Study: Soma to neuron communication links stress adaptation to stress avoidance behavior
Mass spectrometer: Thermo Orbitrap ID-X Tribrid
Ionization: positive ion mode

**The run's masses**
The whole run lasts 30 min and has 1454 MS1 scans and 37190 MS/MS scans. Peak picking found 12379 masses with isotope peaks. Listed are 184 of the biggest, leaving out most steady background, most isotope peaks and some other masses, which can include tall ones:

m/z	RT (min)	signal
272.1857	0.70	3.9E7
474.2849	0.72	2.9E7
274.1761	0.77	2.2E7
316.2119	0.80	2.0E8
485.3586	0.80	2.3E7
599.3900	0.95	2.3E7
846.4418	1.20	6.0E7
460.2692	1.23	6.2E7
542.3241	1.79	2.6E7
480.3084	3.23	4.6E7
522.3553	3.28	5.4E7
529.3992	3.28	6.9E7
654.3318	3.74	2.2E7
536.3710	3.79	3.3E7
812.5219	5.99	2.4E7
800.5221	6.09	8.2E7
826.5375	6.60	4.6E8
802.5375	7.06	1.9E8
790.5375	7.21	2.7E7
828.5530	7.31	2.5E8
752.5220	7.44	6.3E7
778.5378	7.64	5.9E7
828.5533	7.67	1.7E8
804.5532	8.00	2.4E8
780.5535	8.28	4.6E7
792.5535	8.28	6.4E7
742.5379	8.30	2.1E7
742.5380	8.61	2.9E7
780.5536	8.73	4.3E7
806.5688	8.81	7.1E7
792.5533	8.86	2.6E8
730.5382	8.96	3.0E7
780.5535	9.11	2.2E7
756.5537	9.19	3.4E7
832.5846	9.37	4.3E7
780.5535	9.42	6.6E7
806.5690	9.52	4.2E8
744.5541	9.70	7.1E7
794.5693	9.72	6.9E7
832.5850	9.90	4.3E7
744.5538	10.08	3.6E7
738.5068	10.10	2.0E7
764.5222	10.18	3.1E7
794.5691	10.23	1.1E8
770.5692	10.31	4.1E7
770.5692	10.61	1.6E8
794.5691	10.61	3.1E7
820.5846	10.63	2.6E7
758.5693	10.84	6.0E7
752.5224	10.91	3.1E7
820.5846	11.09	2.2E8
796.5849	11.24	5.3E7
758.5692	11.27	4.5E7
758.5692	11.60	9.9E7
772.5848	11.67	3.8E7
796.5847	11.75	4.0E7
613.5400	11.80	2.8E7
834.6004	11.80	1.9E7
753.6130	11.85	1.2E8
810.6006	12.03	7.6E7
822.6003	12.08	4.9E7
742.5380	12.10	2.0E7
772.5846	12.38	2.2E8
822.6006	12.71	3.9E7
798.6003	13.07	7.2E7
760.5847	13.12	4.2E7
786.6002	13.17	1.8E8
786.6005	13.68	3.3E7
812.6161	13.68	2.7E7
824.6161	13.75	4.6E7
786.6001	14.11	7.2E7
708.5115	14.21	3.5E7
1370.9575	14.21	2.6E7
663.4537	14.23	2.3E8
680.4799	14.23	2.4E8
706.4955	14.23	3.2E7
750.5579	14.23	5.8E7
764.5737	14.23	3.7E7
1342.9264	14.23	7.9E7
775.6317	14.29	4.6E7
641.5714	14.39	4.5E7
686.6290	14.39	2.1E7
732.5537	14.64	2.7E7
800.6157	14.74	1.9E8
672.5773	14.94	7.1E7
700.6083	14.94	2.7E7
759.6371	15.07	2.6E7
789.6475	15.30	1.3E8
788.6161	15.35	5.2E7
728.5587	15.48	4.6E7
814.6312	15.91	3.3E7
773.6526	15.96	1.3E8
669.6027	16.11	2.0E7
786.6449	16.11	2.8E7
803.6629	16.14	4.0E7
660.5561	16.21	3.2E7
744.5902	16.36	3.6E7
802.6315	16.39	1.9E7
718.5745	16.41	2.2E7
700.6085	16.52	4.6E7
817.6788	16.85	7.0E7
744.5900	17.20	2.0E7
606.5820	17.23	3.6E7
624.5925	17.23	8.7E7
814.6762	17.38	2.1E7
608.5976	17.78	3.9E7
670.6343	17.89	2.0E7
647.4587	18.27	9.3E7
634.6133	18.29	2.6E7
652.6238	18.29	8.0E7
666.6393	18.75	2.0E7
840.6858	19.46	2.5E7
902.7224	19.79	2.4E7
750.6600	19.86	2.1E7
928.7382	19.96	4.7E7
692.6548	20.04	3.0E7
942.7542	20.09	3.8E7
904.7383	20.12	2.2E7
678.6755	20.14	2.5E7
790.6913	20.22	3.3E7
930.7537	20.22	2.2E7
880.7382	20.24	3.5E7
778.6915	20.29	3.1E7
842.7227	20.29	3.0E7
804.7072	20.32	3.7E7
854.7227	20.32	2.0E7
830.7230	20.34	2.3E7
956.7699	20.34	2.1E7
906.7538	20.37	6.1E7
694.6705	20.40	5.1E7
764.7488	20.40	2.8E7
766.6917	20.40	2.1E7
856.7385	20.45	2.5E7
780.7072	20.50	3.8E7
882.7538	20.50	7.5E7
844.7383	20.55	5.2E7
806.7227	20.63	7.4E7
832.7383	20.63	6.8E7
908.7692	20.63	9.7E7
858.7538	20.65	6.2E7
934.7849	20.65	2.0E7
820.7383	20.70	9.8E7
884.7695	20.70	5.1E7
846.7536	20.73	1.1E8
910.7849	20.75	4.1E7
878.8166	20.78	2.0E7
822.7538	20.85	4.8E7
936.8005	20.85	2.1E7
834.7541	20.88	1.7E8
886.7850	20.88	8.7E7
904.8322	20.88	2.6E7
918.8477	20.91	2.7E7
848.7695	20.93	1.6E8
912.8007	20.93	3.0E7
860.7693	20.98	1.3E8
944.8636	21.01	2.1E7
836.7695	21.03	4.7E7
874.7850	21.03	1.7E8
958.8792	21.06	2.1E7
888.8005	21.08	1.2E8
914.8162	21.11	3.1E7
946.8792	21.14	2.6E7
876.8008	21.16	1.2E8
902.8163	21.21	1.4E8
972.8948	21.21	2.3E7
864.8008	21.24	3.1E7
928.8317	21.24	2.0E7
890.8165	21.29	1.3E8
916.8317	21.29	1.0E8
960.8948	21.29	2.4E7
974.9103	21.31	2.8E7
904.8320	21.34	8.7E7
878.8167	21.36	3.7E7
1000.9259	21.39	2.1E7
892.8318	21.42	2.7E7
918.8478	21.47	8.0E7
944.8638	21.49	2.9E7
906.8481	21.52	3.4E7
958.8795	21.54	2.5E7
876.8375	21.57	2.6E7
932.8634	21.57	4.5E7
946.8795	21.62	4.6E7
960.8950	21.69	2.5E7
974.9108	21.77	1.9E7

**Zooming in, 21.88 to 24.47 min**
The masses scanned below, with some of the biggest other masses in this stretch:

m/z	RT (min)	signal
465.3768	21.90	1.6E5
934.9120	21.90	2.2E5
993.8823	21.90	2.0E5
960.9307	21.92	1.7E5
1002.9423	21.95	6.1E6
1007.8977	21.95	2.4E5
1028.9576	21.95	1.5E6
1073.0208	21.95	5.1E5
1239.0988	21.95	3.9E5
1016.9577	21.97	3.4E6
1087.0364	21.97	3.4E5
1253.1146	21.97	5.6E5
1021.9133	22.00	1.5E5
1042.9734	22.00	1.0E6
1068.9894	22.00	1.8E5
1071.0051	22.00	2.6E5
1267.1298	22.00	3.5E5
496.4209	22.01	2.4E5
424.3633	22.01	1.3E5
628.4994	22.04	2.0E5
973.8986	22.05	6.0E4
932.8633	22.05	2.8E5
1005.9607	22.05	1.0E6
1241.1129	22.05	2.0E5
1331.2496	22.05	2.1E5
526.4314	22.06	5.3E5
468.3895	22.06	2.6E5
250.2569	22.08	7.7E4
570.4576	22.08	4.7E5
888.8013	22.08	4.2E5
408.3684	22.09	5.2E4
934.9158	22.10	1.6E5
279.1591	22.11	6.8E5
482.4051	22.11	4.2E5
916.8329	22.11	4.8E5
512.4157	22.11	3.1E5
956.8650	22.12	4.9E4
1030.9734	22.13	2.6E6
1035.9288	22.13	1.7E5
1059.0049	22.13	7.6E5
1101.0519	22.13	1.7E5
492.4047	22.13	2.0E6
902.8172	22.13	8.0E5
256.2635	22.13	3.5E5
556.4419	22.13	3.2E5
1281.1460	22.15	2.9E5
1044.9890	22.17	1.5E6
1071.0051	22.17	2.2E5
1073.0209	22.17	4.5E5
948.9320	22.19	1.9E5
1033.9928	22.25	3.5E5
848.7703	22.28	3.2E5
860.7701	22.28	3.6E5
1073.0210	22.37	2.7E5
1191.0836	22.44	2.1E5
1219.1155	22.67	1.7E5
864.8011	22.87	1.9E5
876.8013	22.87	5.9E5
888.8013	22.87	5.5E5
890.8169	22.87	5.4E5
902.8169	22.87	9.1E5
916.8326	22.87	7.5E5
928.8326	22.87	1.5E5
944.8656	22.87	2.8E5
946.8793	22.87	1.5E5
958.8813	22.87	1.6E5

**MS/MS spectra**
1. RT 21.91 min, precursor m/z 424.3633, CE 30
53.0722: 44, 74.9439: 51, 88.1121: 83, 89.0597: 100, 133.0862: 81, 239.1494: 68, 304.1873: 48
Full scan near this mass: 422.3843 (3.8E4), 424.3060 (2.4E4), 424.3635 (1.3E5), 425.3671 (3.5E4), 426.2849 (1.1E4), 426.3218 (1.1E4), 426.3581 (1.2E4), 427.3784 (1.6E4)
Composition C22H50NO6+; not identified further. Class: Organooxygen compounds.
Peaks: 239.1494 = C10H23O6+

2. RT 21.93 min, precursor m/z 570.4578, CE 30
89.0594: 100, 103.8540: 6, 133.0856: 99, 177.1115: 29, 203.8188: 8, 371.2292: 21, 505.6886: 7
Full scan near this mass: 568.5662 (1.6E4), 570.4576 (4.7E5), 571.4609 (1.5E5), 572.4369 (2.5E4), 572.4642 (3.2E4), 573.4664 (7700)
C29H64NO9+; most likely C29H60O9 as [M+NH4]+. No structure assigned. Class: Organooxygen compounds.
Chance of each structure for C29H60O9 [M+NH4]+: 26% CCCCCCCCCCCC(C)OCCOCCOCCOCCOCCOCCOCCOCCO | 14% CCCCCCCCCCCCCOCCOCCOCCOCCOCCOCCOCCOCCO | 4% CCCCCCCCCCC(CC)OCCOCCOCCOCCOCCOCCOCCOCCO (in silico) | 3% CCCCCCC(CCCCCC)OCCOCCOCCOCCOCCOCCOCCOCCO (in silico) | 53% something else
Peaks: 89.0594 = C4H9O2+ | 133.0856 = C6H13O3+ | 177.1115 = C8H17O4+

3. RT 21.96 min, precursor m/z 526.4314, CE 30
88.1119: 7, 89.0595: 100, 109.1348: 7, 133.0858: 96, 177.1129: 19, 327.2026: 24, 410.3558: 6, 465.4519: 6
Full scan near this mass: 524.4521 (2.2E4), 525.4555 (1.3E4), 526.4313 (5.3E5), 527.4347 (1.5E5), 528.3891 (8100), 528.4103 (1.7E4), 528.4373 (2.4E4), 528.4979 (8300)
C27H60NO8+; most likely C27H56O8 as [M+NH4]+. No structure assigned. Class: Organooxygen compounds.
Chance of each structure for C27H56O8 [M+NH4]+: 19% CCCCCCCCCCCCCOCCOCCOCCOCCOCCOCCOCCO | 10% CCCCCCCCCCCC(C)OCCOCCOCCOCCOCCOCCOCCO (in silico) | 71% something else

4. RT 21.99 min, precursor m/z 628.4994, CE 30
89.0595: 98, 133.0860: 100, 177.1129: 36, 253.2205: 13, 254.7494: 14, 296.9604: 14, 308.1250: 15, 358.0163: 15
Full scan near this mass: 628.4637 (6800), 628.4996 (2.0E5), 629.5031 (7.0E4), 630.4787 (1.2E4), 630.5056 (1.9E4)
Tentatively CCCCCCCCCCCCCCOCCOCCOCCOCCOCCOCCOCCOCCOCCO or a related isomer (C32H66O10, [M+NH4]+). Class: Organooxygen compounds.
Peaks: 89.0595 = C4H9O2+ | 133.0860 = C6H13O3+

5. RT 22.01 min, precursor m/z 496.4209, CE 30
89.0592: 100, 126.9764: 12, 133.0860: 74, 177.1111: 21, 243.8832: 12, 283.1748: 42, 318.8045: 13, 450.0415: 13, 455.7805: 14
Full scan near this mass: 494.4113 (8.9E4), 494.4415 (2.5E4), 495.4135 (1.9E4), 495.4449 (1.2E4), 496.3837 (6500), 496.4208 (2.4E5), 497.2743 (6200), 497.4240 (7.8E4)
C26H58NO7+; most likely C26H54O7 as [M+NH4]+. No structure assigned.
Peaks: 283.1748 = C12H27O7+

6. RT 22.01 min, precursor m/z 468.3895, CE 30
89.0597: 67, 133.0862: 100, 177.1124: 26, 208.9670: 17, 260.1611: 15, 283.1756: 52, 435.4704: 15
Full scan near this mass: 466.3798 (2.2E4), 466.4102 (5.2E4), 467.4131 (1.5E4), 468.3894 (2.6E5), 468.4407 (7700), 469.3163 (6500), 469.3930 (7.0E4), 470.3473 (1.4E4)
C24H54NO7+; most likely C24H50O7 as [M+NH4]+. No structure assigned. Class: Organooxygen compounds.
Chance of each structure for C24H50O7 [M+NH4]+: 15% Hexaethylene glycol monododecyl ether, CCCCCCCCCCCCOCCOCCOCCOCCOCCOCCO | 5% CCCCCCCCCCC(C)OCCOCCOCCOCCOCCOCCO (in silico) | 4% CCCCCCCC(CCCC)OCCOCCOCCOCCOCCOCCO | 76% something else
Peaks: 283.1756 = C12H27O7+

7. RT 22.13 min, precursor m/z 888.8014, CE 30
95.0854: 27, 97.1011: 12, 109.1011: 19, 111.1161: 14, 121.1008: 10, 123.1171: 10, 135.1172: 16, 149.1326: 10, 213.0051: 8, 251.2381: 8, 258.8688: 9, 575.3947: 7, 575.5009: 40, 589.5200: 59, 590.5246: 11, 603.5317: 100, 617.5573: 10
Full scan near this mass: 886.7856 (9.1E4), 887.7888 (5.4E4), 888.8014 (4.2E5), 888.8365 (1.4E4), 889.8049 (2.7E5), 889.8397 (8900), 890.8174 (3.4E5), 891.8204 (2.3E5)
Level 3: TG 53:3 | C56H102O6 | [M+NH4]+. Sum composition; the individual chains are not resolved.
Peaks: 95.0854 = C7H11+ | 97.1011 = C7H13+ | 109.1011 = C8H13+ | 111.1161 = C8H15+ | 121.1008 = C9H13+ | 123.1171 = C9H15+ | 135.1172 = C10H15+ | 149.1326 = C11H17+ | 575.5009 = C37H67O4+

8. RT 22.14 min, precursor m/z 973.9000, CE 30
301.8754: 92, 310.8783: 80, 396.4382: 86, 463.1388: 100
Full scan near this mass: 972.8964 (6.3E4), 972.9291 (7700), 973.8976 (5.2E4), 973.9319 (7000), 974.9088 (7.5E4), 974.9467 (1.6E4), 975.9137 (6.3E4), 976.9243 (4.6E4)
Ion formula probably C62H118NO6+. The selected precursor is its M+1 isotope peak.

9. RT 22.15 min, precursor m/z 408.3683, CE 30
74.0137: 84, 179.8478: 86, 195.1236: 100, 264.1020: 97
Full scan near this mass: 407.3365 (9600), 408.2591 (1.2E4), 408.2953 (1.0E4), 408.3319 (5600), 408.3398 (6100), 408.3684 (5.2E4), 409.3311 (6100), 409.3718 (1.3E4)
Ion formula probably C22H50NO5+. A better scan would help confirm this.

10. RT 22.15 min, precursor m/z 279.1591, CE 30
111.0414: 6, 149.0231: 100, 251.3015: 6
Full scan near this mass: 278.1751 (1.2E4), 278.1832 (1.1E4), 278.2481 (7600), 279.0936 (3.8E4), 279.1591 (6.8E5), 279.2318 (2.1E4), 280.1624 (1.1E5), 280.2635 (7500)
Ion formula probably C16H23O4+. Class: Benzene and substituted derivatives.
Chance of each structure for C16H22O4 [M+H]+: 26% Dibutyl phthalate, CCCCOC(=O)c1ccccc1C(=O)OCCCC | 5% Diisobutyl phthalate, CC(C)COC(=O)c1ccccc1C(=O)OCC(C)C | 4% Octyl hydrogen phthalate, CCCCCCCCOC(=O)c1ccccc1C(=O)O | 65% something else
Peaks: 149.0231 = C8H5O3+

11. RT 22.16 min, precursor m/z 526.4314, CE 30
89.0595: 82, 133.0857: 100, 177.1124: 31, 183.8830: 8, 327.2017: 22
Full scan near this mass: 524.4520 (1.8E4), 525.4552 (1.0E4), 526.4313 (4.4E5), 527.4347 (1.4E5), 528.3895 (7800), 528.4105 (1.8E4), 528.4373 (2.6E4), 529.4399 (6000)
C27H60NO8+; most likely C27H56O8 as [M+NH4]+. No structure assigned. Class: Organooxygen compounds.
Chance of each structure for C27H56O8 [M+NH4]+: 19% CCCCCCCCCCCCCOCCOCCOCCOCCOCCOCCOCCO | 10% CCCCCCCCCCCC(C)OCCOCCOCCOCCOCCOCCOCCO (in silico) | 71% something else
Peaks: 327.2017 = C14H31O8+

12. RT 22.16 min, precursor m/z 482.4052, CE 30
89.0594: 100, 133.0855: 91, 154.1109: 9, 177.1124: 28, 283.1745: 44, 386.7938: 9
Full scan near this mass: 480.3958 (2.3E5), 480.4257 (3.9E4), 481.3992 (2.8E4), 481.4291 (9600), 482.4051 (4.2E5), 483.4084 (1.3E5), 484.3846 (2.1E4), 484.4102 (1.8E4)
C25H56NO7+; most likely C25H52O7 as [M+NH4]+. No structure assigned. Class: Organooxygen compounds.
Chance of each structure for C25H52O7 [M+NH4]+: 28% CCCCCCCCCCCCCOCCOCCOCCOCCOCCOCCO | 6% CCCCCCCCCCCC(C)OCCOCCOCCOCCOCCOCCO (in silico) | 66% something else
Peaks: 283.1745 = C12H27O7+

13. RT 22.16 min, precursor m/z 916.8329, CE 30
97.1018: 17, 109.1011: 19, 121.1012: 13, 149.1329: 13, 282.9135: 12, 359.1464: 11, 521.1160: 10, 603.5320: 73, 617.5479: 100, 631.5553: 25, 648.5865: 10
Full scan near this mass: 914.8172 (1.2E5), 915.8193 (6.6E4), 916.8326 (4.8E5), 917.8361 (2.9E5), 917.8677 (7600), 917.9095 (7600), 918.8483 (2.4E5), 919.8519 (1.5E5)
[M+NH4]+ of TG 55:3, C58H106O6 (rule-based lipid annotation). Sum composition; the individual chains are not resolved.
Peaks: 97.1018 = C7H13+ | 109.1011 = C8H13+ | 121.1012 = C9H13+ | 149.1329 = C11H17+ | 603.5320 = C39H71O4+ | 617.5479 = C40H73O4+

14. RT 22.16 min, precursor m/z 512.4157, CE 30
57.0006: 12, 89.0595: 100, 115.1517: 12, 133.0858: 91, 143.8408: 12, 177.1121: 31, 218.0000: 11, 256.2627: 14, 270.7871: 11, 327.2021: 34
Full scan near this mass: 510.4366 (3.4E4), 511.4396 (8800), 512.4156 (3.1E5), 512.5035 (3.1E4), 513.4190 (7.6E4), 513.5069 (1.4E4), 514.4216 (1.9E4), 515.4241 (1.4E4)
C26H58NO8+; most likely C26H54O8 as [M+NH4]+. No structure assigned. Class: Organooxygen compounds.
Peaks: 89.0595 = C4H9O2+ | 133.0858 = C6H13O3+ | 177.1121 = C8H17O4+ | 256.2627 = C16H34NO+

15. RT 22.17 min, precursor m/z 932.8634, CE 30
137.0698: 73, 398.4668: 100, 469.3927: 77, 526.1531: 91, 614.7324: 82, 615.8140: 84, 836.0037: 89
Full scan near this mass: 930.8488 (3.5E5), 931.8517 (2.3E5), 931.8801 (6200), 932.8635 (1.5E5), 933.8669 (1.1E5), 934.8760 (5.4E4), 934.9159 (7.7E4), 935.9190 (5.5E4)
Ion formula probably C59H114NO6+. Some main peaks are unassigned, so the spectrum may be mixed.

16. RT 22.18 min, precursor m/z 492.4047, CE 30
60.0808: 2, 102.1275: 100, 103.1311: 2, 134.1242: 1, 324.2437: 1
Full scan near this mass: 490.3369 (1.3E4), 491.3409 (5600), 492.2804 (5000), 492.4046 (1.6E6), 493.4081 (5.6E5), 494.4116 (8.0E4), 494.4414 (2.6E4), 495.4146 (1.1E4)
Ion formula probably C30H54NO4+.
Peaks: 102.1275 = C6H16N+

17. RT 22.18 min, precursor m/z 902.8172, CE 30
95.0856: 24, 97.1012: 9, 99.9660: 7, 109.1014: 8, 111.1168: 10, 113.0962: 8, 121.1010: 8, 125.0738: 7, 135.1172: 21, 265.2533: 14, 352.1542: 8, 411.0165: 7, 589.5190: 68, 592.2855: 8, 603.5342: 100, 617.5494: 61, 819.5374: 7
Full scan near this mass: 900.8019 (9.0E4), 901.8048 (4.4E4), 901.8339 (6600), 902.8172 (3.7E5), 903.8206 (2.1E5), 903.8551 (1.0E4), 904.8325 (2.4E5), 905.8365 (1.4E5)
Level 3: TG 54:3 | C57H104O6 | [M+NH4]+.
Peaks: 95.0856 = C7H11+ | 97.1012 = C7H13+ | 109.1014 = C8H13+ | 111.1168 = C8H15+ | 113.0962 = C7H13O+ | 121.1010 = C9H13+ | 135.1172 = C10H15+ | 589.5190 = C38H69O4+ | 603.5342 = C39H71O4+ | 617.5494 = C40H73O4+

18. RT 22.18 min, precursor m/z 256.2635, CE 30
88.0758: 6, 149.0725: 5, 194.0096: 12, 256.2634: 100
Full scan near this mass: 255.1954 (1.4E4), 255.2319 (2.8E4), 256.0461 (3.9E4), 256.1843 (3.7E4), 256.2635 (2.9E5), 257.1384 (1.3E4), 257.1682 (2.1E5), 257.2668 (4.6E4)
Ion formula probably C16H34NO+.

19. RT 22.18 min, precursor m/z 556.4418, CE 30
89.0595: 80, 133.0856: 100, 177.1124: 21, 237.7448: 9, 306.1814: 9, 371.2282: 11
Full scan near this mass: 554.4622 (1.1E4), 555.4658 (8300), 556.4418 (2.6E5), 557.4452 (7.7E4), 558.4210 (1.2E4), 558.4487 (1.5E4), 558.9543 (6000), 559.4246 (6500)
[M+NH4]+ of C28H58O9; probably Octaethylene glycol monododecyl ether, CCCCCCCCCCCCOCCOCCOCCOCCOCCOCCOCCOCCO or a near isomer. Class: Organooxygen compounds.
Peaks: 89.0595 = C4H9O2+ | 133.0856 = C6H13O3+ | 177.1124 = C8H17O4+

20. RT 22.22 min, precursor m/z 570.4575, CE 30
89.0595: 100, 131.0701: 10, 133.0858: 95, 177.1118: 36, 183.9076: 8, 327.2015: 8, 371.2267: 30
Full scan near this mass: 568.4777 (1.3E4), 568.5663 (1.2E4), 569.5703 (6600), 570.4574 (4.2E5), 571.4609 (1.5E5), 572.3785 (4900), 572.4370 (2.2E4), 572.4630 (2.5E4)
C29H64NO9+; most likely C29H60O9 as [M+NH4]+. No structure assigned. Class: Organooxygen compounds.
Chance of each structure for C29H60O9 [M+NH4]+: 26% CCCCCCCCCCCC(C)OCCOCCOCCOCCOCCOCCOCCOCCO | 14% CCCCCCCCCCCCCOCCOCCOCCOCCOCCOCCOCCOCCO | 4% CCCCCCCCCCC(CC)OCCOCCOCCOCCOCCOCCOCCOCCO (in silico) | 3% CCCCCCC(CCCCCC)OCCOCCOCCOCCOCCOCCOCCOCCO (in silico) | 53% something else
Peaks: 89.0595 = C4H9O2+ | 131.0701 = C6H11O3+ | 133.0858 = C6H13O3+ | 177.1118 = C8H17O4+ | 327.2015 = C14H31O8+ | 371.2267 = C16H35O9+

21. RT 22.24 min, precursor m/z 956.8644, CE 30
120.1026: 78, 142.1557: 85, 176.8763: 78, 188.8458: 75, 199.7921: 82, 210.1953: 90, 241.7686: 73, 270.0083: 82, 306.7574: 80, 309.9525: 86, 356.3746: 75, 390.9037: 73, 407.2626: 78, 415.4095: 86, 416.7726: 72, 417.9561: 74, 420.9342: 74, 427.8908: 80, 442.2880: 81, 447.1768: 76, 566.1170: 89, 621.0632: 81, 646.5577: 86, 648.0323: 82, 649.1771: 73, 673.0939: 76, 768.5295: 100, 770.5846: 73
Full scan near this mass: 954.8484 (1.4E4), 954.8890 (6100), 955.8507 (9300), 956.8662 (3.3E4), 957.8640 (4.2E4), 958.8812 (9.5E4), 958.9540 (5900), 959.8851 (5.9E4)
Ion formula probably C61H114NO6+. Some main peaks are unassigned, so the spectrum may be mixed.

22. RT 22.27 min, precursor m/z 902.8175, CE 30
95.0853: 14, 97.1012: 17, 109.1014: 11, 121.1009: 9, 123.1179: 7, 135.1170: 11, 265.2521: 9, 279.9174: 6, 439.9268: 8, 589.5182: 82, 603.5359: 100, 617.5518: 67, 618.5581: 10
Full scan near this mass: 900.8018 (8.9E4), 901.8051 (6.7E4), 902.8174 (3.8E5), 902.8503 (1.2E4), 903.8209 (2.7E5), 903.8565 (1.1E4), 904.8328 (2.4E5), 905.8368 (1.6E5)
Level 3: TG 54:3 | C57H104O6 | [M+NH4]+. Sum composition; the individual chains are not resolved.
Peaks: 95.0853 = C7H11+ | 97.1012 = C7H13+ | 109.1014 = C8H13+ | 121.1009 = C9H13+ | 135.1170 = C10H15+ | 265.2521 = C18H33O+ | 589.5182 = C38H69O4+

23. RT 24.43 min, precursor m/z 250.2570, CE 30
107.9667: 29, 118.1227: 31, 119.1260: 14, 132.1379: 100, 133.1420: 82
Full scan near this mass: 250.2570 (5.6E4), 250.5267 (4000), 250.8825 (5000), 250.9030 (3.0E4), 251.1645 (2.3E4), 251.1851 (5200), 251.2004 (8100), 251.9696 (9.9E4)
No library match. Formula: undetermined.

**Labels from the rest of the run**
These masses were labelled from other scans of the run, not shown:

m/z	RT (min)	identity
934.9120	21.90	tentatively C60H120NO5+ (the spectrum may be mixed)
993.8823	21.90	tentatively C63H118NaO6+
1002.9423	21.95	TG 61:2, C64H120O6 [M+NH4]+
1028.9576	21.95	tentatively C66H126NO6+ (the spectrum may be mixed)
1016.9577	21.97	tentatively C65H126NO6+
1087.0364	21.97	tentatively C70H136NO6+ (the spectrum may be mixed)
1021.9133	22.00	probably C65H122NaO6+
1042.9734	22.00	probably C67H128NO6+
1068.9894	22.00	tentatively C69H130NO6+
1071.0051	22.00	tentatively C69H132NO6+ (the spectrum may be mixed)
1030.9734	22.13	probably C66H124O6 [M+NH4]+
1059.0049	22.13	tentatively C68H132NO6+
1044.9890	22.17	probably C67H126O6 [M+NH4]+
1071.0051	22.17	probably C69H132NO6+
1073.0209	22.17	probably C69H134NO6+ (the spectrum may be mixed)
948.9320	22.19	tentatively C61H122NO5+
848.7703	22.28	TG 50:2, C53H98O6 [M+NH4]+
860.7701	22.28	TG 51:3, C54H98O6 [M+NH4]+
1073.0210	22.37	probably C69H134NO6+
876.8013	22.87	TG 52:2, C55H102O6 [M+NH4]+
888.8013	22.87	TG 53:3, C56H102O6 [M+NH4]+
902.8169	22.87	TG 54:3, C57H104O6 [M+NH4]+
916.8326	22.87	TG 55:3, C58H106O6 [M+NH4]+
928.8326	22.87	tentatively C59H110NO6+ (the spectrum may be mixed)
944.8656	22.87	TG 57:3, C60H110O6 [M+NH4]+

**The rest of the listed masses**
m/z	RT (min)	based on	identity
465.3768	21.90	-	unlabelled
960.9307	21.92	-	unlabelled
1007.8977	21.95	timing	probably [M+Na]+ of the molecule that gives 1002.9423 (TG 61:2)
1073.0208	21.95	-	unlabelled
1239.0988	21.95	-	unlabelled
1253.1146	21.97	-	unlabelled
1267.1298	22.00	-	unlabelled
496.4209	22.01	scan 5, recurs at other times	probably C26H54O7 [M+NH4]+ (perhaps background, or a peak's tail)
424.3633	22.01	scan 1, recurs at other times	C22H50NO6+ (perhaps background, or a peak's tail)
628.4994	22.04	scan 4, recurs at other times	tentatively CCCCCCCCCCCCCCOCCOCCOCCOCCOCCOCCOCCOCCOCCO or an isomer, C32H66O10 [M+NH4]+, usually a lab contaminant (perhaps background, or a peak's tail)
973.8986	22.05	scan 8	perhaps an isotope peak of C62H118NO6+
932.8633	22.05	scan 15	tentatively C59H114NO6+ (the spectrum may be mixed)
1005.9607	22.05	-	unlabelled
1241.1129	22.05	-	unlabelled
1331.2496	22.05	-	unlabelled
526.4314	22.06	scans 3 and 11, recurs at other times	probably C27H56O8 [M+NH4]+ (perhaps background, or a peak's tail)
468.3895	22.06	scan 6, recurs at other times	probably C24H50O7 [M+NH4]+ (perhaps background, or a peak's tail)
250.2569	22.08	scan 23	unlabelled
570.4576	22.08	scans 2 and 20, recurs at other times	probably C29H60O9 [M+NH4]+ (perhaps background, or a peak's tail)
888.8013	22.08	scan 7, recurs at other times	TG 53:3, C56H102O6 [M+NH4]+ (perhaps background, or a peak's tail)
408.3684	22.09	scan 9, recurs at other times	tentatively C22H50NO5+ (perhaps background, or a peak's tail)
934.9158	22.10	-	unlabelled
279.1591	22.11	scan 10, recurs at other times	tentatively C16H23O4+ (perhaps background, or a peak's tail)
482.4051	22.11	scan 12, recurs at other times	probably C25H52O7 [M+NH4]+ (perhaps background, or a peak's tail)
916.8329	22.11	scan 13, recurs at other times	TG 55:3, C58H106O6 [M+NH4]+ (perhaps background, or a peak's tail)
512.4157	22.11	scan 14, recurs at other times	probably C26H54O8 [M+NH4]+ (perhaps background, or a peak's tail)
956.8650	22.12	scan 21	tentatively C61H114NO6+ (the spectrum may be mixed)
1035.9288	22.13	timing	probably [M+Na]+ of the molecule that gives 1030.9734 (C66H124O6)
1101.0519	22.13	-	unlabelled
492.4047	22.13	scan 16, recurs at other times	tentatively C30H54NO4+ (perhaps background, or a peak's tail)
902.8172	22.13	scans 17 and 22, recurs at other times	TG 54:3, C57H104O6 [M+NH4]+ (perhaps background, or a peak's tail)
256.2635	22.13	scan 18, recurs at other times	tentatively C16H34NO+ (perhaps background, or a peak's tail)
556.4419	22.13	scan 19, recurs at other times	likely Octaethylene glycol monododecyl ether or an isomer, C28H58O9 [M+NH4]+, usually a lab contaminant (perhaps background, or a peak's tail)
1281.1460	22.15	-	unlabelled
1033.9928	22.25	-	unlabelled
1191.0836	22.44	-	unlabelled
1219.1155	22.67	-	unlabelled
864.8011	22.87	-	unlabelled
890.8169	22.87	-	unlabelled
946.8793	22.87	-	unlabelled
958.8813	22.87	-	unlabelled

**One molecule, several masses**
- At 21.95 min, 2 masses probably come from one molecule, TG 61:2 (C64H120O6): 1002.9423 [M+NH4]+ and 1007.8977 [M+Na]+.
- At 22.13 min, 2 masses probably come from one molecule, C66H124O6: 1030.9734 [M+NH4]+ and 1035.9288 [M+Na]+.